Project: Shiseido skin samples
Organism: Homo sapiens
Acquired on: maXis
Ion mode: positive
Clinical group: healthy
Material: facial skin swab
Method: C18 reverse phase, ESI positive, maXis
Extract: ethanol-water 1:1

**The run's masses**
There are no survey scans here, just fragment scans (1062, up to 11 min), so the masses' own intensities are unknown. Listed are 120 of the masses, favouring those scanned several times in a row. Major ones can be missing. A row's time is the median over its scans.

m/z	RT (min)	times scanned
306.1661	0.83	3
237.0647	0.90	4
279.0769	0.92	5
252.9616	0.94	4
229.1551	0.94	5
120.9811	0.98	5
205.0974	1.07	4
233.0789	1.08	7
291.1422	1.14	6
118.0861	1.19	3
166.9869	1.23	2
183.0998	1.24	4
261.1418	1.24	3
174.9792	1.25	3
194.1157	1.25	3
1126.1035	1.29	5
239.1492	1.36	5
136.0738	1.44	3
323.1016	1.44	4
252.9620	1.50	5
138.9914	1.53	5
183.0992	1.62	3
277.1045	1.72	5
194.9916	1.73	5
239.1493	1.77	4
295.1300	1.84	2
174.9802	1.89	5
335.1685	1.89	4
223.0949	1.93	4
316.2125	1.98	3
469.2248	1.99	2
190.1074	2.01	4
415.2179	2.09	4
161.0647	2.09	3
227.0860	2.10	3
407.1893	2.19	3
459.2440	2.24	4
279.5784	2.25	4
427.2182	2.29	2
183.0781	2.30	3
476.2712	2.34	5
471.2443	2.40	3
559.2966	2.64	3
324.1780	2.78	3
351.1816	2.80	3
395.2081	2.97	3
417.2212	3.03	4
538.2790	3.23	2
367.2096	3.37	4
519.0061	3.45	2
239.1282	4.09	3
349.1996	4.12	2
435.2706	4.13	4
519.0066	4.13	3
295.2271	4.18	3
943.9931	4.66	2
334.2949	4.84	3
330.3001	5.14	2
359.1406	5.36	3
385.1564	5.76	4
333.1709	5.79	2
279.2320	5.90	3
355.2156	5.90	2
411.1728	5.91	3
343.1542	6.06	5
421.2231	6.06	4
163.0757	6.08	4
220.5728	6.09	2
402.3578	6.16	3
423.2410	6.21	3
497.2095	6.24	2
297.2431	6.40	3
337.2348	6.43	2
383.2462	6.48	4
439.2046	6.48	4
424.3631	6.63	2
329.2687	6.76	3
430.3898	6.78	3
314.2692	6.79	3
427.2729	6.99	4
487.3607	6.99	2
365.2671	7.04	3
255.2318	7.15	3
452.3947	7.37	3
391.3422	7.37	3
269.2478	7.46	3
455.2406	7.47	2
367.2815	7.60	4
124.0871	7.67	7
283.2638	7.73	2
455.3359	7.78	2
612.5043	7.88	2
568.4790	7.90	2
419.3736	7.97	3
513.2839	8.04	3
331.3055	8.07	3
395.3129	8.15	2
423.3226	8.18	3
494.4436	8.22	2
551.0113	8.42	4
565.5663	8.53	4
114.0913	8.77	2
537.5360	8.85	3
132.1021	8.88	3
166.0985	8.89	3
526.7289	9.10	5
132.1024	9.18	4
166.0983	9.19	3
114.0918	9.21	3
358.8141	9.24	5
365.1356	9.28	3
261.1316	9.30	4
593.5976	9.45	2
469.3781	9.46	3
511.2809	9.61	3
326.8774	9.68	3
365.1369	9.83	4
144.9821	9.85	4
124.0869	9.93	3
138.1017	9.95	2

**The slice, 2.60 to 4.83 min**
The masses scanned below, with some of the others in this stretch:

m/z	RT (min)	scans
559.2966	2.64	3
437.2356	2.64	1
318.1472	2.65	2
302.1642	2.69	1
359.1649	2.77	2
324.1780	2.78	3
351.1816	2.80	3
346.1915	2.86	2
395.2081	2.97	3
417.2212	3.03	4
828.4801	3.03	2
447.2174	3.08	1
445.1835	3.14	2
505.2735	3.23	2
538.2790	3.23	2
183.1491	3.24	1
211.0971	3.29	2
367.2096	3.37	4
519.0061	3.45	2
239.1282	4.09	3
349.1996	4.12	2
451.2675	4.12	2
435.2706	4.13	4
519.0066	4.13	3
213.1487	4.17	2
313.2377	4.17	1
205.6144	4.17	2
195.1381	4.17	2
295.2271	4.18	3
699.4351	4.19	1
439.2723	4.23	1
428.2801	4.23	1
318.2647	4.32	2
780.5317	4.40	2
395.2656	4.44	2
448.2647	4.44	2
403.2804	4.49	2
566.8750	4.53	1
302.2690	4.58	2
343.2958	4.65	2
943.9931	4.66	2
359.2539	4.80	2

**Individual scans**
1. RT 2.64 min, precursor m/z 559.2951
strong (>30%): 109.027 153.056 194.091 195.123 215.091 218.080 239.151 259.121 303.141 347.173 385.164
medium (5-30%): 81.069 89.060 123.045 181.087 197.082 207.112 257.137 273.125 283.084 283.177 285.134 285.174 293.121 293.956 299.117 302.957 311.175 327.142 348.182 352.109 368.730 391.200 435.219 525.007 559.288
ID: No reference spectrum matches. Formula: undetermined. By mass alone: 89.060 C4H9O2+.

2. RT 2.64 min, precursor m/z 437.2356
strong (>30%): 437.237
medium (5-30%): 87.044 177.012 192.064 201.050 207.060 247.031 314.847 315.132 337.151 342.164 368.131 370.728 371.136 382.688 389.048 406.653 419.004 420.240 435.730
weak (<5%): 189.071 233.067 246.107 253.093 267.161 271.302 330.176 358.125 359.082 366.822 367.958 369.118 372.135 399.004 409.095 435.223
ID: Ion formula probably C18H38NaO10+. This ion alone may not settle the call.

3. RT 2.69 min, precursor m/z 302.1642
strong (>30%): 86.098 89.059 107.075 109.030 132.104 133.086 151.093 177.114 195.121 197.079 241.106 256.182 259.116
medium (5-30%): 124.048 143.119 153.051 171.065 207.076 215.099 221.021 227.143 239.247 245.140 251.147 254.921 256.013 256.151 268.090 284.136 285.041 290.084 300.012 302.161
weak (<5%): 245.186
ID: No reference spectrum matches. Formula: undetermined. By mass alone: 132.104 C6H14NO2+, 89.059 C4H9O2+, 86.098 C5H12N+.

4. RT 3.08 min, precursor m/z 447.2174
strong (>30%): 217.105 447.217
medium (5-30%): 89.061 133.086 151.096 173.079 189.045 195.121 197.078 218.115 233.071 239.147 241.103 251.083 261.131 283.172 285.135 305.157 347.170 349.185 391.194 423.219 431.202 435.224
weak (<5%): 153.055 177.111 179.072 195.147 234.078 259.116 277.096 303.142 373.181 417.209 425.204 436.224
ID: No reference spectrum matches. Formula: undetermined. Neutral losses: CH2O to 417.209. By mass alone: 89.061 C4H9O2+.

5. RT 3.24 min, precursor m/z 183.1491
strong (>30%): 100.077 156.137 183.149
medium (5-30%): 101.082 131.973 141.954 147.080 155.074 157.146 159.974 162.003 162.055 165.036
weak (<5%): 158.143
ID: C10H19N2O+; most likely C10H18N2O as [M+H]+. No structure assigned.
Fragment ions: 100.077 C5H10NO+; 156.137 C9H18NO+; 183.149 C10H19N2O+ (precursor)

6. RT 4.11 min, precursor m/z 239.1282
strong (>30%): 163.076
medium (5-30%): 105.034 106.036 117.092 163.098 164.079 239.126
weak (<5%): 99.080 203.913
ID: C13H19O4+; most likely C13H18O4 as [M+H]+. No structure assigned. Class: Benzene and substituted derivatives.
Fragment ions: 99.080 C6H11O+; 105.034 C7H5O+; 117.092 C6H13O2+; 163.076 C10H11O2+; 163.098 C7H15O4+; 239.126 C13H19O4+ (precursor)

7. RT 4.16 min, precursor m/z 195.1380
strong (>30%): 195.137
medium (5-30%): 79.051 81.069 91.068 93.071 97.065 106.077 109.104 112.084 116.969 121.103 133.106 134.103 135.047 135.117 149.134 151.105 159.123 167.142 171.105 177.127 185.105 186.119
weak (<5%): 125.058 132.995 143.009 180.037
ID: Composition C12H19O2+; not identified further.
Fragment ions: 81.069 C6H9+; 93.071 C7H9+; 97.065 C6H9O+; 121.103 C9H13+; 125.058 C7H9O2+; 135.117 C10H15+; 149.134 C11H17+; 167.142 C11H19O+; 177.127 C12H17O+; 195.137 C12H19O2+ (precursor)

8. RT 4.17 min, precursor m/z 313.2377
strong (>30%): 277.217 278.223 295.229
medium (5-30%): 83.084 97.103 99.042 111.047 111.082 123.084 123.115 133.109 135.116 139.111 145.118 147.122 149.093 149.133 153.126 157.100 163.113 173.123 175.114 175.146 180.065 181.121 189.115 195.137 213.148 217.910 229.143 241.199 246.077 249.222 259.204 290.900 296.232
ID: Composition C18H33O4+; not identified further.
Fragment ions: 83.084 C6H11+; 111.082 C7H11O+; 135.116 C10H15+; 139.111 C9H15O+; 149.133 C11H17+; 153.126 C10H17O+; 157.100 C12H13+; 163.113 C11H15O+; 181.121 C11H17O2+; 195.137 C12H19O2+; 213.148 C12H21O3+; 229.143 C12H21O4+; 249.222 C17H29O+; 259.204 C18H27O+; 277.217 C18H29O2+; 295.229 C18H31O3+

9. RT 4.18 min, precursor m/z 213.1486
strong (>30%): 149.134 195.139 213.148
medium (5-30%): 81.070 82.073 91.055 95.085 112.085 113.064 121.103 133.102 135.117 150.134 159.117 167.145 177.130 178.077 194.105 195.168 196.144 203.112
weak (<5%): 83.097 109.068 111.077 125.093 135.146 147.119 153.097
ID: Composition C12H21O3+; not identified further.
Fragment ions: 81.070 C6H9+; 91.055 C7H7+; 95.085 C7H11+; 121.103 C9H13+; 133.102 C10H13+; 135.117 C10H15+; 147.119 C11H15+; 149.134 C11H17+; 159.117 C12H15+; 167.145 C11H19O+; 195.139 C12H19O2+; 213.148 C12H21O3+ (precursor)

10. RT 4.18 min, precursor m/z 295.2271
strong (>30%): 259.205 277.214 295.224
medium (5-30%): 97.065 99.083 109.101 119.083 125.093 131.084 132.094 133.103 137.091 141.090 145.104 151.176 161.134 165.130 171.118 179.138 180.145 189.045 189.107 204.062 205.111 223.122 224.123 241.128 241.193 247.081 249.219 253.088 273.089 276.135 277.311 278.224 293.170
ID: Composition C18H31O3+; not identified further.
Fragment ions: 97.065 C6H9O+; 109.101 C8H13+; 131.084 C10H11+; 133.103 C10H13+; 141.090 C8H13O2+; 161.134 C12H17+; 241.193 C18H25+; 249.219 C17H29O+; 259.205 C18H27O+; 277.214 C18H29O2+; 295.224 C18H31O3+ (precursor)
Structure candidates for C18H30O3 [M+H]+, most likely first: 8-(5-hexylfuran-2-yl)octanoic acid, CCCCCCc1ccc(CCCCCCCC(=O)O)o1, p=0.11; 12,13-epoxyoctadeca-9,11-dienoic acid, CCCCCC1OC1=CC=CCCCCCCCC(=O)O, p=0.05; not listed, p=0.84

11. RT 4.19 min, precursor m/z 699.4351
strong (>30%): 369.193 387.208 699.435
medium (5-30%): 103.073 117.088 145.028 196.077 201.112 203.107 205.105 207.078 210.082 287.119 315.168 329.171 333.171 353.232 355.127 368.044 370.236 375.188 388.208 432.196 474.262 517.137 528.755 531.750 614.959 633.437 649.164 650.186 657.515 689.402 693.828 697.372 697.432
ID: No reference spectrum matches. Formula: undetermined.

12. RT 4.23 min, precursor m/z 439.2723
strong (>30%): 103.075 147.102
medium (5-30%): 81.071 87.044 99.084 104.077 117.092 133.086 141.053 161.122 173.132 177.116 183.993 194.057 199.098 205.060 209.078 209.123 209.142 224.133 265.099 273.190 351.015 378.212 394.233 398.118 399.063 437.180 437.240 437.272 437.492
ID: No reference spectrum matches. Formula: undetermined. By mass alone: 87.044 C4H7O2+, 81.071 C6H9+.

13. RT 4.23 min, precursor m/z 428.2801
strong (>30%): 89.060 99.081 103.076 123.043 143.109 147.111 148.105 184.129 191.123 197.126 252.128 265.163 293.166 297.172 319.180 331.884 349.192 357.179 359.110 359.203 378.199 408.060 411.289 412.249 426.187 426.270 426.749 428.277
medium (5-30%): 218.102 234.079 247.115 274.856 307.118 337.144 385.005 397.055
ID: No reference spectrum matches. Formula: undetermined. By mass alone: 147.111 C6H15N2O2+, 89.060 C4H9O2+.

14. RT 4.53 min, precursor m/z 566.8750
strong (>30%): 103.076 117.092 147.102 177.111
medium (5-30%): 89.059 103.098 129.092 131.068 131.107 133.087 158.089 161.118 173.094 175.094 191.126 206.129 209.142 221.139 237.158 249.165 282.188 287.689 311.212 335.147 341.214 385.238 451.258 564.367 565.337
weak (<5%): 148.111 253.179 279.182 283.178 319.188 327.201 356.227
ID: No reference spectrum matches. Formula: undetermined. By mass alone: 103.098 C3H11N4+, 89.059 C4H9O2+.

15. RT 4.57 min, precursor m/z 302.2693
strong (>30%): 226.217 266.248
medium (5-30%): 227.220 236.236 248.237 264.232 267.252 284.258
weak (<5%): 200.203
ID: C17H36NO3+; most likely C17H35NO3 as [M+H]+. No structure assigned.
Fragment ions: 200.203 C12H26NO+; 226.217 C14H28NO+; 236.236 C16H30N+; 248.237 C17H30N+; 266.248 C17H32NO+; 284.258 C17H34NO2+
Structure candidates for C17H35NO3 [M+H]+, most likely first: 2-(hydroxymethyl)-6-undecylpiperidine-3,4-diol, CCCCCCCCCCCC1CC(O)C(O)C(CO)N1, p=0.07; 2-dodecyl-5-(hydroxymethyl)pyrrolidine-3,4-diol, CCCCCCCCCCCCC1NC(CO)C(O)C1O, p=0.06; not listed, p=0.87

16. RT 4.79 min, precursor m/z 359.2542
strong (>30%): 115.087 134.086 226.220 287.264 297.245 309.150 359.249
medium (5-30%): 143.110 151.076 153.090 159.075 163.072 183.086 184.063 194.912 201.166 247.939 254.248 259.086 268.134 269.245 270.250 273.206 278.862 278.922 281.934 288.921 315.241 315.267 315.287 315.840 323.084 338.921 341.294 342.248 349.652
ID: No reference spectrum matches. Formula: undetermined. Neutral losses: CO2 to 315.267. By mass alone: 115.087 C5H11N2O+.

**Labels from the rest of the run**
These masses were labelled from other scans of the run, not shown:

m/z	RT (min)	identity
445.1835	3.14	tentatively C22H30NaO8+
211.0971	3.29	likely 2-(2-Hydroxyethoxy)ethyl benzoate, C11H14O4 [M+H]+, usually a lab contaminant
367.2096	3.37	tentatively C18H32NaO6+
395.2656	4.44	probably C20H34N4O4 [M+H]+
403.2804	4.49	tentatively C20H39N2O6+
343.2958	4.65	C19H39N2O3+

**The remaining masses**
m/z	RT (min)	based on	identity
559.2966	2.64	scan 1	unlabelled
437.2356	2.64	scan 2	tentatively C18H38NaO10+
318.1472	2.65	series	likely a PEG-type polymer or detergent, in a series 44.026 Da apart in neutral mass
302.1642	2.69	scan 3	unlabelled
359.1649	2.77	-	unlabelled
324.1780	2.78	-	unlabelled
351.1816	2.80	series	likely a PEG-type polymer or detergent, in a series 44.026 Da apart in neutral mass
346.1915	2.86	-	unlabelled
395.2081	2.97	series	likely a PEG-type polymer or detergent, in a series 44.026 Da apart in neutral mass
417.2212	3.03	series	likely a PEG-type polymer or detergent, in a series 44.026 Da apart in neutral mass
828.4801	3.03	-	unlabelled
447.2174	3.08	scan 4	unlabelled
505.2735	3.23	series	likely a PEG-type polymer or detergent, in a series 44.026 Da apart in neutral mass
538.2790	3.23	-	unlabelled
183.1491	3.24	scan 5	probably C10H18N2O [M+H]+
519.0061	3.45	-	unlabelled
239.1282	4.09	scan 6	probably C13H18O4 [M+H]+
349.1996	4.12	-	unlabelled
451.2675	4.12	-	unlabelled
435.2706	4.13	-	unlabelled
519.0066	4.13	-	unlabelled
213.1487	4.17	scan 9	C12H21O3+
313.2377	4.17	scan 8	C18H33O4+
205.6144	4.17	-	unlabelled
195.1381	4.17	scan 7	C12H19O2+
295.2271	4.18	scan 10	C18H31O3+
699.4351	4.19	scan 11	unlabelled
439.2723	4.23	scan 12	unlabelled
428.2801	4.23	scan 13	unlabelled
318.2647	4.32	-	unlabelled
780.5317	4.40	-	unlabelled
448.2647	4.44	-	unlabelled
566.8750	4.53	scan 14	unlabelled
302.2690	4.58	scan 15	probably C17H35NO3 [M+H]+
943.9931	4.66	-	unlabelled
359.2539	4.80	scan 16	unlabelled